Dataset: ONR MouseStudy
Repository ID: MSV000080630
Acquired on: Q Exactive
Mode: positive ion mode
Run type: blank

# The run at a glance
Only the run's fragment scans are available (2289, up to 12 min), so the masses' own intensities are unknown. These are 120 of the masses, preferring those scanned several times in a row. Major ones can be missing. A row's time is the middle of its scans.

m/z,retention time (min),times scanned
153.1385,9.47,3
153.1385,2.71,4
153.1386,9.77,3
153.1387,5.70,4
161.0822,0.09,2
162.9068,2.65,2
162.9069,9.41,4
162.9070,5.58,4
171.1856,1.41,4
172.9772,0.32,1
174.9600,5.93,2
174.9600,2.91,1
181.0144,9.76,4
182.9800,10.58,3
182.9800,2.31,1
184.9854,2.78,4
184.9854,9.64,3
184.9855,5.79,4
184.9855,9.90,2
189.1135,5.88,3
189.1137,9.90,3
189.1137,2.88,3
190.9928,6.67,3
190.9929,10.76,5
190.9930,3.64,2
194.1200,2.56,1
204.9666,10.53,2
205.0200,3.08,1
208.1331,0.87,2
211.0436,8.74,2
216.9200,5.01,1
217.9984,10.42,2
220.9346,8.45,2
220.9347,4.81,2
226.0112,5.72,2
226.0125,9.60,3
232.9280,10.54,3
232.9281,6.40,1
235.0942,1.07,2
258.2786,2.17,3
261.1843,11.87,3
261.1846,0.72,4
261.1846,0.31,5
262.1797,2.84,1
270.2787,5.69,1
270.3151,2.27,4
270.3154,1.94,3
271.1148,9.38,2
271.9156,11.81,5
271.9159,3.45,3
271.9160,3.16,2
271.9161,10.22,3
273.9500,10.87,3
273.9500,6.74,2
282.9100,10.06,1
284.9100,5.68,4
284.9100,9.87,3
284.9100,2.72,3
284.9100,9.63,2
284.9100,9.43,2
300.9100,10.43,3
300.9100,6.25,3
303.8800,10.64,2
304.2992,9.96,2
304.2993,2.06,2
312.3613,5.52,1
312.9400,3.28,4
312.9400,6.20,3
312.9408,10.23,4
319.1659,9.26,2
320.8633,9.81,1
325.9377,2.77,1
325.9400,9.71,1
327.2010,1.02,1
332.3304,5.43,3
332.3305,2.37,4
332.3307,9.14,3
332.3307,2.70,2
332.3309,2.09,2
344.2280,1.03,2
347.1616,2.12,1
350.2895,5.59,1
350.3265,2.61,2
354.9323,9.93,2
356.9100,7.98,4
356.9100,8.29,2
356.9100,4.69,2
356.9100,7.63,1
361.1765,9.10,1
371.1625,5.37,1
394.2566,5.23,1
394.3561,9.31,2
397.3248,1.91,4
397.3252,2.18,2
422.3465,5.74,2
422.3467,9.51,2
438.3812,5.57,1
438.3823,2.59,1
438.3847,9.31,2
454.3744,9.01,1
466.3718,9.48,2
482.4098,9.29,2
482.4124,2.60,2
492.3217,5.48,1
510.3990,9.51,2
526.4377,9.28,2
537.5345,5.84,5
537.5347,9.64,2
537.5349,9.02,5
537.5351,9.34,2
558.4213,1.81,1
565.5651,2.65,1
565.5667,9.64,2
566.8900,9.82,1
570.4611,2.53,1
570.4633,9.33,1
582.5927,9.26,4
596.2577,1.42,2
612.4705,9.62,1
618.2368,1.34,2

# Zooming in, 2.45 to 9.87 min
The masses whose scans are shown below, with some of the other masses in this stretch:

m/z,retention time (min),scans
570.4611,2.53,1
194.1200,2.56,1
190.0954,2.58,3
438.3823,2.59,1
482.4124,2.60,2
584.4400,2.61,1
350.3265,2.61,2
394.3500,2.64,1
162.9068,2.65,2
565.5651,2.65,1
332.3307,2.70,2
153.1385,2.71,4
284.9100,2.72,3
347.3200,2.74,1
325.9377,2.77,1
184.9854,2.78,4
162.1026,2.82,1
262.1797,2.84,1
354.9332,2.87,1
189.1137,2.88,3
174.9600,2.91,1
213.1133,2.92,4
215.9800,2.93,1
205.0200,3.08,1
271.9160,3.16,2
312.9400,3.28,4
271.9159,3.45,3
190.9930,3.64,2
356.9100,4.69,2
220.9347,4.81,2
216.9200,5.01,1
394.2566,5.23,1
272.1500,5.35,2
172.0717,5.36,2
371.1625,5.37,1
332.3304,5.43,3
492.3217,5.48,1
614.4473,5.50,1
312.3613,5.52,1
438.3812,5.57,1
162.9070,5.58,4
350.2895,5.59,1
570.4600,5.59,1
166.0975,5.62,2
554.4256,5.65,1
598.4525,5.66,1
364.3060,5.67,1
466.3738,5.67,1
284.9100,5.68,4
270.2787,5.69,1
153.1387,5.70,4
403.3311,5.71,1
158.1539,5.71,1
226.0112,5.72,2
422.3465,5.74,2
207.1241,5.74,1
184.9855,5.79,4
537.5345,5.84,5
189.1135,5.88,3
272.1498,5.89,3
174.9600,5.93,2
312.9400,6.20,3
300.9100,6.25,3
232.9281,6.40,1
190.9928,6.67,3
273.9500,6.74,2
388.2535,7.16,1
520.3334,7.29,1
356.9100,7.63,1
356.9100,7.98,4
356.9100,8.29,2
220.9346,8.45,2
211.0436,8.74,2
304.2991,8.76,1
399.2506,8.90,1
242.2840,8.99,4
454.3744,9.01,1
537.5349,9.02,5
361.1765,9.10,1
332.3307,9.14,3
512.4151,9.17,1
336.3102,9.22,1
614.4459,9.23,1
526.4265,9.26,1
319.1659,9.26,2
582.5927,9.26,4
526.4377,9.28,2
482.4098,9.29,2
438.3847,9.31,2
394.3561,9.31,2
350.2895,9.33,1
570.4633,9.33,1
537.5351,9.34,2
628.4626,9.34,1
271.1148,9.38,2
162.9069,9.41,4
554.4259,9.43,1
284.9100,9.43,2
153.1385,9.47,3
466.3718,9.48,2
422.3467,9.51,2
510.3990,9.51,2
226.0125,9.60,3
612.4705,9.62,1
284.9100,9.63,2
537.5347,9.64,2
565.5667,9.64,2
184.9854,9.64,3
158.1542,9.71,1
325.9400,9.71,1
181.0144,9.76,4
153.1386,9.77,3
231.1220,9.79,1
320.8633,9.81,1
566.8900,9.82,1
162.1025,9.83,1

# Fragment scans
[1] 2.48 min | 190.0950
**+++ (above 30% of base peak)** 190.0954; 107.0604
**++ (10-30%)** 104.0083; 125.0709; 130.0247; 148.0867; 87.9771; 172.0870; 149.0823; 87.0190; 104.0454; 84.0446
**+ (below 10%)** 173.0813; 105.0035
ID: No annotation.

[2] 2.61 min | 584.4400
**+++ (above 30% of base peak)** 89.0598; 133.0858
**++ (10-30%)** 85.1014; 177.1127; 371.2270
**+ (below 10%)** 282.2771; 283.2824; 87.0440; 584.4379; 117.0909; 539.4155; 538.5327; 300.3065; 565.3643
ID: Assigned product ions: 133.0858 C6H13O3+, 89.0598 C4H9O2+. Best ion formula, uncertain: C29H62NO10+. Confidence 0.58.
Structure candidates for C29H58O10 [M+NH4]+, most likely first:
- CCCCCCCCCCCCC(=O)OCCOCCOCCOCCOCCOCCOCCOCCO (in silico) (0.16)
- other (0.84)

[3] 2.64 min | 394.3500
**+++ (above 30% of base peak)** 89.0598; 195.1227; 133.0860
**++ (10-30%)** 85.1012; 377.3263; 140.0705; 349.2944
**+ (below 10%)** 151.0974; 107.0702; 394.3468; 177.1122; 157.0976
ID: Mass differences fit C2H7N to 349.2944. C21H48NO5+; most likely C21H44O5 as [M+NH4]+. No structure assigned. A better scan would help confirm this. Confidence 0.83.
Structure candidates for C21H44O5 [M+NH4]+, most likely first:
- 2-[2-[2-(2-tridecoxyethoxy)ethoxy]ethoxy]ethanol, CCCCCCCCCCCCCOCCOCCOCCOCCO (0.10)
- 2-[2-[2-(2-tridecan-7-yloxyethoxy)ethoxy]ethoxy]ethanol, CCCCCCC(CCCCCC)OCCOCCOCCOCCO (0.05)
- CCCCCCCCCCCC(C)OCCOCCOCCOCCO (in silico) (0.04)
- other (0.81)

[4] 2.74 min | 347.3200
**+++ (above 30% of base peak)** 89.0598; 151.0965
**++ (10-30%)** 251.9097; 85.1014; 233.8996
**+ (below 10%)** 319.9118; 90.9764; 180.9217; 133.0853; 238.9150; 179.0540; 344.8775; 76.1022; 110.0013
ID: Not annotated.

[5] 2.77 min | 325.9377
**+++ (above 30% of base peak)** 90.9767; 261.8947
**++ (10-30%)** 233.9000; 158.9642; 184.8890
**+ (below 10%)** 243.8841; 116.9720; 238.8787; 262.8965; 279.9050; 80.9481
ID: Reads as inorganic or metal-containing ion. Confidence 0.80.

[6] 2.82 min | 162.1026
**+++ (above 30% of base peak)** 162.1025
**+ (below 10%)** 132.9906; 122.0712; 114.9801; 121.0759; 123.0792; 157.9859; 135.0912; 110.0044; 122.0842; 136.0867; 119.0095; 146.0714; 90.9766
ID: Mass differences fit HCN to 135.0912. Fragments: 136.0867 C7H10N3+, 135.0912 C8H11N2+, 122.0712 C6H8N3+, 121.0759 C7H9N2+. Ion formula C9H12N3+; adduct and structure open.

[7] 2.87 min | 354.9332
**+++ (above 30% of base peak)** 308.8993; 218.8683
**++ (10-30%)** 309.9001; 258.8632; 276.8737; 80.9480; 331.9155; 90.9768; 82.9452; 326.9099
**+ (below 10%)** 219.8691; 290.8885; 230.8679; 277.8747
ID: Reads as inorganic or metal-containing ion. Confidence 0.80.

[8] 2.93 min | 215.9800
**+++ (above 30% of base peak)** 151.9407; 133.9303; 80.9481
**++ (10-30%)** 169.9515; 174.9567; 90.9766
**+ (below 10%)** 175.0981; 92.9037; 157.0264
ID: Reads as inorganic or metal-containing ion. Confidence 0.80.

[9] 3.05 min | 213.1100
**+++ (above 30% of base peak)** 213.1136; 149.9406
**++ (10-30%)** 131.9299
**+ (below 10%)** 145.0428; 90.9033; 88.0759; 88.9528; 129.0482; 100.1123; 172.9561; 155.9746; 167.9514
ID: Unknown.

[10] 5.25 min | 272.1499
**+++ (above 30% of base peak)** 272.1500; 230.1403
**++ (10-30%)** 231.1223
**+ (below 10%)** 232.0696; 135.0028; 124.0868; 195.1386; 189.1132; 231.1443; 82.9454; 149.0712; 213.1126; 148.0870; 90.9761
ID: Ion formula C14H18N5O+; adduct and structure open. This ion alone may not settle the call. Confidence 0.98.

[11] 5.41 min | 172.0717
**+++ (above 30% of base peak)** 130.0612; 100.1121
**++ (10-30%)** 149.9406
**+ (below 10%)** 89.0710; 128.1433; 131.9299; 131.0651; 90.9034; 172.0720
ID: C6H10N3O3+; most likely C6H9N3O3 as [M+H]+. No structure assigned. Confidence 0.92.

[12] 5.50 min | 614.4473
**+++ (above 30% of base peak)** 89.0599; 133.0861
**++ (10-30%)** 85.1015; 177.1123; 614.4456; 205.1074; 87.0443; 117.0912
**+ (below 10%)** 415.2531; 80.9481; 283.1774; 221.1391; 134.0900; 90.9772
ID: Fragments: 205.1074 C9H17O5+, 177.1123 C8H17O4+, 133.0861 C6H13O3+, 89.0599 C4H9O2+, 87.0443 C4H7O2+, 85.1015 C6H13+. C30H64NO11+; most likely C30H60O11 as [M+NH4]+. No structure assigned. Confidence 0.94.
Structure candidates for C30H60O11 [M+NH4]+, most likely first:
- CCCCCCCCCCCOCCOCCOCCOCCOCCOCCOCCOCCOCCC(=O)O (in silico) (0.11)
- CCCCCCCCCCCC(=O)OCCOCCOCCOCCOCCOCCOCCOCCOCCO (0.06)
- CCCCCCCCCCCOCCOCCOCCOCCOCCOCCOCCOCCOCC(=O)OC (in silico) (0.06)
- other (0.77)

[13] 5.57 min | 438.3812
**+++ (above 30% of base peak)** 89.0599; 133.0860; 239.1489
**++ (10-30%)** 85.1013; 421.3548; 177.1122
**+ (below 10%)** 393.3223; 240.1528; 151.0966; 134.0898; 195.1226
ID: Assigned ions: 421.3548 C23H49O6+, 239.1489 C10H23O6+, 85.1013 C6H13+. C23H52NO6+; most likely C23H48O6 as [M+NH4]+. No structure assigned. Confidence 0.98.

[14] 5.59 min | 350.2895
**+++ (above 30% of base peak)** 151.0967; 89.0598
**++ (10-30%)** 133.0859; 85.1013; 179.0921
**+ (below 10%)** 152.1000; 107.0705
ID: Peaks explained: 151.0967 C6H15O4+, 85.1013 C6H13+. C18H40NO5+; most likely C18H36O5 as [M+NH4]+. No structure assigned. Confidence 0.98.
Structure candidates for C18H36O5 [M+NH4]+, most likely first:
- CCCCCCCCCCCOCCOCCOCCOC=O (in silico) (0.15)
- other (0.85)

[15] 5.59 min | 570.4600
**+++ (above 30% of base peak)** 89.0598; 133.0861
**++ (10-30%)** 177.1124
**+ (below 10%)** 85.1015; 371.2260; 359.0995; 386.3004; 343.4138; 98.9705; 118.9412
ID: Assigned product ions: 371.2260 C16H35O9+, 177.1124 C8H17O4+, 133.0861 C6H13O3+, 89.0598 C4H9O2+, 85.1015 C6H13+. C29H64NO9+; most likely C29H60O9 as [M+NH4]+. No structure assigned. Confidence 0.94. Likely class: Organooxygen compounds.
Structure candidates for C29H60O9 [M+NH4]+, most likely first:
- CCCCCCCCCCCC(C)OCCOCCOCCOCCOCCOCCOCCOCCO (0.26)
- CCCCCCCCCCCCCOCCOCCOCCOCCOCCOCCOCCOCCO (0.14)
- CCCCCCCCCCC(CC)OCCOCCOCCOCCOCCOCCOCCOCCO (in silico) (0.04)
- CCCCCCC(CCCCCC)OCCOCCOCCOCCOCCOCCOCCOCCO (in silico) (0.03)
- other (0.53)

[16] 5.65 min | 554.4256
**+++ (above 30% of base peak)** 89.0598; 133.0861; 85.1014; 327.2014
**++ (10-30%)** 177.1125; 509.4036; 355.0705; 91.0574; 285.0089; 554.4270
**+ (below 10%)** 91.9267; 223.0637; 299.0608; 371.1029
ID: Fragment formulas: 133.0861 C6H13O3+, 89.0598 C4H9O2+, 85.1014 C6H13+. C28H60NO9+; most likely C28H56O9 as [M+NH4]+. No structure assigned. Confidence 0.92.
Structure candidates for C28H56O9 [M+NH4]+, most likely first:
- CCCCCCCCCCCCCOCCOCCOCCOCCOCCOCCOCCOC=O (in silico) (0.14)
- other (0.86)

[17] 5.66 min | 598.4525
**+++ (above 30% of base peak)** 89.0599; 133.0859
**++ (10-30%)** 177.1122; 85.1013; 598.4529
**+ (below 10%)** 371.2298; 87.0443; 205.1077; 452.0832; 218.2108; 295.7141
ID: Fragments: 177.1122 C8H17O4+, 133.0859 C6H13O3+, 89.0599 C4H9O2+. C30H64NO10+; most likely C30H60O10 as [M+NH4]+. No structure assigned. Confidence 0.97.
Structure candidates for C30H60O10 [M+NH4]+, most likely first:
- CCCCCCCCCCCCCC(=O)OCCOCCOCCOCCOCCOCCOCCOCCO (0.22)
- other (0.78)

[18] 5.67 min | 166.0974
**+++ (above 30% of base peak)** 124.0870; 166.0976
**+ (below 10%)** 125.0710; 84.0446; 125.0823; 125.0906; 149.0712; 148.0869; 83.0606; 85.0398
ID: Assigned product ions: 149.0712 C8H9N2O+, 125.0710 C6H9N2O+, 124.0870 C6H10N3+, 84.0446 C4H6NO+. Ion formula C8H12N3O+; adduct and structure open. Confidence 0.99.

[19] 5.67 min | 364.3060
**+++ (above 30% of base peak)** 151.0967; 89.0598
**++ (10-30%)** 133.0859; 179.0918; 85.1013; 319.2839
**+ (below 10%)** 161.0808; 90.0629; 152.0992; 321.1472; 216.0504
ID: Fragments: 179.0918 C7H15O5+, 151.0967 C6H15O4+, 85.1013 C6H13+. C19H42NO5+; most likely C19H38O5 as [M+NH4]+. No structure assigned. Confidence 0.97.

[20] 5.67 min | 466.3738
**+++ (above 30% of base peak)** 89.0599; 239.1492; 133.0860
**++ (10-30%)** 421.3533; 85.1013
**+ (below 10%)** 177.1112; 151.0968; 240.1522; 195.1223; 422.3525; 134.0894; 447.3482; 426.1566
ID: Assigned product ions: 421.3533 C23H49O6+, 239.1492 C10H23O6+, 151.0968 C6H15O4+, 85.1013 C6H13+. C24H52NO7+; most likely C24H48O7 as [M+NH4]+. No structure assigned. Confidence 0.96.

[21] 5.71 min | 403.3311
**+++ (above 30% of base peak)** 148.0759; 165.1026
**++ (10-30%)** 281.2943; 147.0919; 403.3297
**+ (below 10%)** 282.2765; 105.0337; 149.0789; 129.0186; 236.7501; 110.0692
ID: Peaks explained: 281.2943 C18H37N2+, 165.1026 C9H13N2O+, 148.0759 C9H10NO+, 147.0919 C9H11N2+, 105.0337 C7H5O+. C25H43N2O2+; most likely C25H42N2O2 as [M+H]+. No structure assigned. Confidence 0.99.

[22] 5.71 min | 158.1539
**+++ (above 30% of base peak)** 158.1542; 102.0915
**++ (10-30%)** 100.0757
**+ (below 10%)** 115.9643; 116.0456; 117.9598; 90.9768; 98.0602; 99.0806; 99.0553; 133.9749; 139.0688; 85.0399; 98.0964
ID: Fragment formulas: 102.0915 C5H12NO+, 100.0757 C5H10NO+, 99.0806 C6H11O+, 98.0964 C6H12N+. C9H20NO+; most likely C9H19NO as [M+H]+. No structure assigned. Confidence 0.93.

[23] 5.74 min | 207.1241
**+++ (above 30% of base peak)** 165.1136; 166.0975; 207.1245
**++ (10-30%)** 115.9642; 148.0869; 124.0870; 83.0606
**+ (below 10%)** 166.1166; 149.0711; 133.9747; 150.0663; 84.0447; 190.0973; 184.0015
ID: Assigned ions: 166.0975 C8H12N3O+, 165.1136 C8H13N4+. Ion formula C10H15N4O+; adduct and structure open. Confidence 0.95.

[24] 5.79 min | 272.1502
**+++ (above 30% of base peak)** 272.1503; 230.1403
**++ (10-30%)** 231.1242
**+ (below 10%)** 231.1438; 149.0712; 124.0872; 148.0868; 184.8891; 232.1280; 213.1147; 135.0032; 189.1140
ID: Ion formula C14H18N5O+; adduct and structure open. This ion alone may not settle the call. Confidence 0.97.

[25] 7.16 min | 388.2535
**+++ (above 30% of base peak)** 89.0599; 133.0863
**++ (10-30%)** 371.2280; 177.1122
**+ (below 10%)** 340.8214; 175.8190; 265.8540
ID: Assigned ions: 371.2280 C16H35O9+, 133.0863 C6H13O3+, 89.0599 C4H9O2+. [M+NH4]+ of C16H34O9: Octaethylene glycol, OCCOCCOCCOCCOCCOCCOCCOCCO, or an isomer much like it. Confidence 0.92.
Structure candidates for C16H34O9 [M+NH4]+, most likely first:
- Octaethylene glycol, OCCOCCOCCOCCOCCOCCOCCOCCO (0.45)
- other (0.55)

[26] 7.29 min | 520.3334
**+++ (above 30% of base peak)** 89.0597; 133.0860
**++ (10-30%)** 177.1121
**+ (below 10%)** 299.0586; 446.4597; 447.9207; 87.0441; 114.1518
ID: Assigned product ions: 133.0860 C6H13O3+, 89.0597 C4H9O2+. [M+NH4]+ of C22H46O12: undecaethylene glycol, OCCOCCOCCOCCOCCOCCOCCOCCOCCOCCOCCO, or an isomer much like it. Confidence 0.95. Likely class: Organooxygen compounds.
Structure candidates for C22H46O12 [M+NH4]+, most likely first:
- undecaethylene glycol, OCCOCCOCCOCCOCCOCCOCCOCCOCCOCCOCCO (0.47)
- other (0.53)

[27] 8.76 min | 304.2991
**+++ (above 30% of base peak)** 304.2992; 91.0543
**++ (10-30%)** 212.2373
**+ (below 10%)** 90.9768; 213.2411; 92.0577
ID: Fragments: 212.2373 C14H30N+, 91.0543 C7H7+. [M]+ of C21H38N: Benzododecinium, CCCCCCCCCCCC[N+](C)(C)Cc1ccccc1, or an isomer much like it. Confidence 0.91.
Structure candidates for C21H38N [M]+, most likely first:
- Benzododecinium, CCCCCCCCCCCC[N+](C)(C)Cc1ccccc1 (0.46)
- other (0.54)

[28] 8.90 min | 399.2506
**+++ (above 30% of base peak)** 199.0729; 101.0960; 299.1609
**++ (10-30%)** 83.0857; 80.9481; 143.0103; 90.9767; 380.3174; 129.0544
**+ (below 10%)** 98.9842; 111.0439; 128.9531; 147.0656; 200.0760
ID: Fragment formulas: 199.0729 C6H16O5P+, 101.0960 C6H13O+. Formula C18H39O7P, ion [M+H]+. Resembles Tri(butoxyethyl)phosphate (CCCCOCCOP(=O)(OCCOCCCC)OCCOCCCC) but not peak for peak; possibly an isomer.

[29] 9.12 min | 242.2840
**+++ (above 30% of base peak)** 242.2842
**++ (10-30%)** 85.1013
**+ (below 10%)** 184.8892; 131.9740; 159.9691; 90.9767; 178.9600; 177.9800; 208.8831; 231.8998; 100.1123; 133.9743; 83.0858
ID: Fragment formulas: 100.1123 C6H14N+, 85.1013 C6H13+. Ion formula C16H36N+; adduct and structure open. Confidence 0.99.

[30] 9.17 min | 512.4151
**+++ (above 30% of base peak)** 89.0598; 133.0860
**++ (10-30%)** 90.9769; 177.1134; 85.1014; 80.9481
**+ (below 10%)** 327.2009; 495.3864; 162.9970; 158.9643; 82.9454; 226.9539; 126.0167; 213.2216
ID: C26H58NO8+; most likely C26H54O8 as [M+NH4]+. No structure assigned. Confidence 0.95.

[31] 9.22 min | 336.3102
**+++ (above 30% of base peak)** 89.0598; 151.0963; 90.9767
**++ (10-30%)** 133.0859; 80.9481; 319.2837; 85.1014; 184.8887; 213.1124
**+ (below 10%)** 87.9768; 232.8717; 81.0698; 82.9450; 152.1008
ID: Fragment formulas: 319.2837 C18H39O4+, 151.0963 C6H15O4+, 85.1014 C6H13+, 81.0698 C6H9+. [M+NH4]+ of C18H38O4: Triethylene Glycol Monododecyl Ether, CCCCCCCCCCCCOCCOCCOCCO, or an isomer much like it. Confidence 0.90.
Structure candidates for C18H38O4 [M+NH4]+, most likely first:
- Triethylene Glycol Monododecyl Ether, CCCCCCCCCCCCOCCOCCOCCO (0.47)
- 2-[2-(2-dodecan-2-yloxyethoxy)ethoxy]ethanol, CCCCCCCCCCC(C)OCCOCCOCCO (0.05)
- 2-[2-(2-dodecan-3-yloxyethoxy)ethoxy]ethanol, CCCCCCCCCC(CC)OCCOCCOCCO (0.04)
- other (0.44)

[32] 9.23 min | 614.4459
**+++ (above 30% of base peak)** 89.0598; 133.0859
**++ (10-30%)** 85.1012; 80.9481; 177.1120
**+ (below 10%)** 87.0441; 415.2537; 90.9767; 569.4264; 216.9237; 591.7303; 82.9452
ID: Fragment formulas: 415.2537 C18H39O10+, 177.1120 C8H17O4+, 133.0859 C6H13O3+, 89.0598 C4H9O2+, 87.0441 C4H7O2+, 85.1012 C6H13+. C30H64NO11+; most likely C30H60O11 as [M+NH4]+. No structure assigned. Confidence 0.93.
Structure candidates for C30H60O11 [M+NH4]+, most likely first:
- CCCCCCCCCCCOCCOCCOCCOCCOCCOCCOCCOCCOCCC(=O)O (in silico) (0.11)
- CCCCCCCCCCCC(=O)OCCOCCOCCOCCOCCOCCOCCOCCOCCO (0.06)
- CCCCCCCCCCCOCCOCCOCCOCCOCCOCCOCCOCCOCC(=O)OC (in silico) (0.06)
- other (0.77)

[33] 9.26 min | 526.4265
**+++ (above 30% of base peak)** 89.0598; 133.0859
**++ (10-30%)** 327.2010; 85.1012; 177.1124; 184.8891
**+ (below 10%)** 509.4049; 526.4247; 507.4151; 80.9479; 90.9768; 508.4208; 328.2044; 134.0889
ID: Fragment formulas: 509.4049 C27H57O8+, 327.2010 C14H31O8+, 85.1012 C6H13+. C27H60NO8+; most likely C27H56O8 as [M+NH4]+. No structure assigned. Confidence 0.96. Likely class: Organooxygen compounds.
Structure candidates for C27H56O8 [M+NH4]+, most likely first:
- CCCCCCCCCCCCCOCCOCCOCCOCCOCCOCCOCCO (0.19)
- CCCCCCCCCCCC(C)OCCOCCOCCOCCOCCOCCOCCO (in silico) (0.10)
- other (0.71)

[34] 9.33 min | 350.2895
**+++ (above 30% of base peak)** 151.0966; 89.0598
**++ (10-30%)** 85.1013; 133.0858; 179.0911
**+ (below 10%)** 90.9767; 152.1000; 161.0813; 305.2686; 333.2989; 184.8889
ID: Peaks explained: 151.0966 C6H15O4+, 85.1013 C6H13+. C18H40NO5+; most likely C18H36O5 as [M+NH4]+. No structure assigned. Confidence 0.98.
Structure candidates for C18H36O5 [M+NH4]+, most likely first:
- CCCCCCCCCCCOCCOCCOCCOC=O (in silico) (0.15)
- other (0.85)

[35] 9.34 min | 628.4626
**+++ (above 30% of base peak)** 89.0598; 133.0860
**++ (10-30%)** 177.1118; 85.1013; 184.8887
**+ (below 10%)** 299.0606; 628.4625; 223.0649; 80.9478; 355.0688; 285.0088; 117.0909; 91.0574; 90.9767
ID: Fragment formulas: 177.1118 C8H17O4+, 133.0860 C6H13O3+, 89.0598 C4H9O2+, 85.1013 C6H13+. C31H66NO11+; most likely C31H62O11 as [M+NH4]+. No structure assigned. Confidence 0.93.
Structure candidates for C31H62O11 [M+NH4]+, most likely first:
- CCCCCCCCCCOCCOCCOCCOCCOCCOCCOCCOCCOCCC(=O)OCC (0.07)
- CCCCCCCCCCCCOCCOCCOCCOCCOCCOCCOCCOCCOCCC(=O)O (0.06)
- CCCCCCOCCOCCOCCOCCOCCOCCOCCOCCOCCOC(=O)CCCCCC (0.04)
- other (0.83)

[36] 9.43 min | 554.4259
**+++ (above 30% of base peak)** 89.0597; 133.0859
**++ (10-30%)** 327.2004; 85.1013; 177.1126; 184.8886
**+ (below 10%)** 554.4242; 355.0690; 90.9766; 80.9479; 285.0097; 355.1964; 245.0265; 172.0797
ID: Fragments: 327.2004 C14H31O8+, 133.0859 C6H13O3+, 89.0597 C4H9O2+. C28H60NO9+; most likely C28H56O9 as [M+NH4]+. No structure assigned. Confidence 0.92.
Structure candidates for C28H56O9 [M+NH4]+, most likely first:
- CCCCCCCCCCCCCOCCOCCOCCOCCOCCOCCOCCOC=O (in silico) (0.14)
- other (0.86)

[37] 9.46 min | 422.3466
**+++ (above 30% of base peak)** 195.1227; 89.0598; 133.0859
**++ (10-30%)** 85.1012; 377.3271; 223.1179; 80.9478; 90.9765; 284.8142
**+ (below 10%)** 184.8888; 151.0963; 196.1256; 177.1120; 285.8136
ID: Fragment formulas: 377.3271 C21H45O5+, 195.1227 C8H19O5+, 85.1012 C6H13+. C22H48NO6+; most likely C22H44O6 as [M+NH4]+. No structure assigned. Confidence 0.91.
Structure candidates for C22H44O6 [M+NH4]+, most likely first:
- CCCCCCCCCCCCCOCCOCCOCCOCCOC=O (in silico) (0.12)
- other (0.88)

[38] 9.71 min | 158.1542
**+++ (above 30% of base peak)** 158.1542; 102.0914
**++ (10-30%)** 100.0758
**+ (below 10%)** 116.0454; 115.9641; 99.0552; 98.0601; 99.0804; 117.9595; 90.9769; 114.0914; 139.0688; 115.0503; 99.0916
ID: Peaks explained: 102.0914 C5H12NO+, 100.0758 C5H10NO+, 99.0804 C6H11O+. C9H20NO+; most likely C9H19NO as [M+H]+. No structure assigned. Confidence 0.94.

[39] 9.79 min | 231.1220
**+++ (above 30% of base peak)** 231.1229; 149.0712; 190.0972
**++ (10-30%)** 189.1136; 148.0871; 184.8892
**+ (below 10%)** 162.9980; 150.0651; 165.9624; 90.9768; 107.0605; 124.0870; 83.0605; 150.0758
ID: Assigned product ions: 190.0972 C10H12N3O+, 189.1136 C10H13N4+, 149.0712 C8H9N2O+, 148.0871 C8H10N3+, 124.0870 C6H10N3+, 107.0605 C6H7N2+. Ion formula C12H15N4O+; adduct and structure open. Confidence 0.99.

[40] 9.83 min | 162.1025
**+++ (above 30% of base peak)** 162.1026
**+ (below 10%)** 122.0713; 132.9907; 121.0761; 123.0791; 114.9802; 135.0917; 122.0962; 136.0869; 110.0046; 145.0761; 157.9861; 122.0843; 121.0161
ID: Fragments: 122.0713 C6H8N3+, 121.0761 C7H9N2+. Ion formula C9H12N3+; adduct and structure open. Confidence 0.94.

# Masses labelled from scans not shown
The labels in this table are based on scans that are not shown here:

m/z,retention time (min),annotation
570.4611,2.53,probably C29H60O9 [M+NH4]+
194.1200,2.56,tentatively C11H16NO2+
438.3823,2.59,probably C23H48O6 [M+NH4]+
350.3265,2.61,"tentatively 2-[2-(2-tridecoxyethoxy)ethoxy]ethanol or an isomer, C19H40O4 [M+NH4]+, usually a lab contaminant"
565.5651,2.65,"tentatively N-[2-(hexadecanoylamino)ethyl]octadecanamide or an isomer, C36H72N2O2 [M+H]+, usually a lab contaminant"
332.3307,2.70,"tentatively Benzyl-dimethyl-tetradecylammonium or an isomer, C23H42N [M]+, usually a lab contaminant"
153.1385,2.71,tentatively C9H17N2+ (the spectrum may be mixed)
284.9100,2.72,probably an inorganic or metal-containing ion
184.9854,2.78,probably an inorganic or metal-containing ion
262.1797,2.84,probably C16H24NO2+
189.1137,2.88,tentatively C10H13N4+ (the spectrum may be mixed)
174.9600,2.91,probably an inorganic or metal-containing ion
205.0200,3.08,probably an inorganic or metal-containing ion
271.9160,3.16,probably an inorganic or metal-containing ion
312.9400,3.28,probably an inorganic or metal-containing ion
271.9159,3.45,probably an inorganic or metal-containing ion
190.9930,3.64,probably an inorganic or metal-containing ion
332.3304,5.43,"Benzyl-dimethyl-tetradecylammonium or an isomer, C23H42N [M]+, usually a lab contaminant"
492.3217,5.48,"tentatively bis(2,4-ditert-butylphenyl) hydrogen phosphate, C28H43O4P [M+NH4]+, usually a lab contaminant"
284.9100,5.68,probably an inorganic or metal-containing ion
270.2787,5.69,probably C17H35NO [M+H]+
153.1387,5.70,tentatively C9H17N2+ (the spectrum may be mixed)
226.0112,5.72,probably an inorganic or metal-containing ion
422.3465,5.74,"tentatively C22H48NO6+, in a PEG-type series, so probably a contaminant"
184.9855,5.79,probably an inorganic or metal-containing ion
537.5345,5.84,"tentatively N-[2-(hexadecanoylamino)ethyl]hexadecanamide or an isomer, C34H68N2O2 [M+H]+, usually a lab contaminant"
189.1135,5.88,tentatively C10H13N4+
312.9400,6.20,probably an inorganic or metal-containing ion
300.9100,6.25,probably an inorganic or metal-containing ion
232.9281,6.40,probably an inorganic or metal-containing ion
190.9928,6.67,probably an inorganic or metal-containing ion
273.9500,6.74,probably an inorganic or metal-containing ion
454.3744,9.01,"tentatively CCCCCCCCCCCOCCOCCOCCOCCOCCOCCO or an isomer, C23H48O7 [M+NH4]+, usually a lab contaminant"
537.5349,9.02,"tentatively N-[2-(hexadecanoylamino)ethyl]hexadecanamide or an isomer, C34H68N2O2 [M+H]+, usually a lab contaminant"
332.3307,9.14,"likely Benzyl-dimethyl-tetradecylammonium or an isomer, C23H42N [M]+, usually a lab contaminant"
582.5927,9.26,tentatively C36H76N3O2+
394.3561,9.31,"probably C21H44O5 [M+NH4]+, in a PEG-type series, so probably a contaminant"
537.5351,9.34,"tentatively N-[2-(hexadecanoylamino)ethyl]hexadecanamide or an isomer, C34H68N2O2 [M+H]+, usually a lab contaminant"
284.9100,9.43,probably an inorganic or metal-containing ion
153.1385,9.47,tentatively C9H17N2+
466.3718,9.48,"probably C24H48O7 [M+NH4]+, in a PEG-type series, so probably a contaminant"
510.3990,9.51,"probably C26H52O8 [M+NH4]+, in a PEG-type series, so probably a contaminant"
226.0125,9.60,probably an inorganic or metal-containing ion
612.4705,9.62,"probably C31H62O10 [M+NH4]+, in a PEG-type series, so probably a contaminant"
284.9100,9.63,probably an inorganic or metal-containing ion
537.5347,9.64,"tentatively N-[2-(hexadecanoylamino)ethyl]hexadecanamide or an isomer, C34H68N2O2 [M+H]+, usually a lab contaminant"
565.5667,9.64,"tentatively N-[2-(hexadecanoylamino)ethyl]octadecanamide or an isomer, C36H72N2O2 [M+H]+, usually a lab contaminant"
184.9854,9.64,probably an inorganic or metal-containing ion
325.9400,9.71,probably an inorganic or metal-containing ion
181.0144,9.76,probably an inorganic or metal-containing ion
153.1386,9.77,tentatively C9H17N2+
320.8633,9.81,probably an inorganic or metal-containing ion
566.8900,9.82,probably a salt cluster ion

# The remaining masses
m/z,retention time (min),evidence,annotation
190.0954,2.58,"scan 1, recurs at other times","not assigned (perhaps background, or a peak's tail)"
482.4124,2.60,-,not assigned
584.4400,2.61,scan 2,tentatively C29H62NO10+
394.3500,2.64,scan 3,probably C21H44O5 [M+NH4]+
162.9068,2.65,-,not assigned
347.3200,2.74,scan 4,not assigned
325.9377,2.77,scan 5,probably an inorganic or metal-containing ion
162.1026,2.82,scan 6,probably C9H12N3+
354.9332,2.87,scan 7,probably an inorganic or metal-containing ion
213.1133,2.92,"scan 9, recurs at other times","not assigned (perhaps background, or a peak's tail)"
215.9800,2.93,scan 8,probably an inorganic or metal-containing ion
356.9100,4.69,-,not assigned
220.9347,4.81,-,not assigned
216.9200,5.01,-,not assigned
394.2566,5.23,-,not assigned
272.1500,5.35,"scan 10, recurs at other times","probably C14H18N5O+ (perhaps background, or a peak's tail)"
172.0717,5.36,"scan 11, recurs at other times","probably C6H9N3O3 [M+H]+ (perhaps background, or a peak's tail)"
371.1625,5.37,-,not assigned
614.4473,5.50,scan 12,probably C30H60O11 [M+NH4]+
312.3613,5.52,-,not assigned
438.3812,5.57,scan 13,"probably C23H48O6 [M+NH4]+, in a PEG-type series, so probably a contaminant"
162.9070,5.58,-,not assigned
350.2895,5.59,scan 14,probably C18H36O5 [M+NH4]+
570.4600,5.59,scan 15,"probably C29H60O9 [M+NH4]+, in a PEG-type series, so probably a contaminant"
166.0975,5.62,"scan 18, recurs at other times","C8H12N3O+ (perhaps background, or a peak's tail)"
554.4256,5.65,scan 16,"probably C28H56O9 [M+NH4]+, in a PEG-type series, so probably a contaminant"
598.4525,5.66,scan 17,"probably C30H60O10 [M+NH4]+, in a PEG-type series, so probably a contaminant"
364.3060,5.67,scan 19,probably C19H38O5 [M+NH4]+
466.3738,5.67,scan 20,"probably C24H48O7 [M+NH4]+, in a PEG-type series, so probably a contaminant"
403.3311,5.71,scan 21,probably C25H42N2O2 [M+H]+
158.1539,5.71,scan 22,probably C9H19NO [M+H]+
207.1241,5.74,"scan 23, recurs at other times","C10H15N4O+ (perhaps background, or a peak's tail)"
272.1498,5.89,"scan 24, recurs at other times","probably C14H18N5O+ (perhaps background, or a peak's tail)"
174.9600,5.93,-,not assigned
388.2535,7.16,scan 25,"Octaethylene glycol or an isomer, C16H34O9 [M+NH4]+, usually a lab contaminant"
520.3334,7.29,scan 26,"undecaethylene glycol or an isomer, C22H46O12 [M+NH4]+, usually a lab contaminant"
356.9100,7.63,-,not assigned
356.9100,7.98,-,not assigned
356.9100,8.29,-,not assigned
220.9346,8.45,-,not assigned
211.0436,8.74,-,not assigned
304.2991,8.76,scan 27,"Benzododecinium or an isomer, C21H38N [M]+, usually a lab contaminant"
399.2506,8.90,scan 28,"tentatively Tri(butoxyethyl)phosphate or an isomer, C18H39O7P [M+H]+, usually a lab contaminant"
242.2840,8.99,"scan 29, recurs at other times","C16H36N+ (perhaps background, or a peak's tail)"
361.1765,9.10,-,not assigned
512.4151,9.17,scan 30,"probably C26H54O8 [M+NH4]+, in a PEG-type series, so probably a contaminant"
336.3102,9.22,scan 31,"Triethylene Glycol Monododecyl Ether or an isomer, C18H38O4 [M+NH4]+, usually a lab contaminant"
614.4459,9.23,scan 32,probably C30H60O11 [M+NH4]+
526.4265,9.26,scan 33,probably C27H56O8 [M+NH4]+
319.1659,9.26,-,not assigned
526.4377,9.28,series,"likely a PEG-type polymer or detergent, one of a series with steps of C2H4O"
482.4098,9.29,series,"likely a PEG-type polymer or detergent, one of a series with steps of C2H4O"
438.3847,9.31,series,"likely a PEG-type polymer or detergent, one of a series with steps of C2H4O"
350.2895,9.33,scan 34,probably C18H36O5 [M+NH4]+
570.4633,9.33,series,"likely a PEG-type polymer or detergent, one of a series with steps of C2H4O"
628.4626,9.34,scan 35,probably C31H62O11 [M+NH4]+
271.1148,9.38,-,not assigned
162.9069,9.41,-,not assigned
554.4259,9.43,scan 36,"probably C28H56O9 [M+NH4]+, in a PEG-type series, so probably a contaminant"
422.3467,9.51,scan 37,"probably C22H44O6 [M+NH4]+, in a PEG-type series, so probably a contaminant"
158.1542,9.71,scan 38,probably C9H19NO [M+H]+
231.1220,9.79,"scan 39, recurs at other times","C12H15N4O+ (perhaps background, or a peak's tail)"
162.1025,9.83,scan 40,C9H12N3+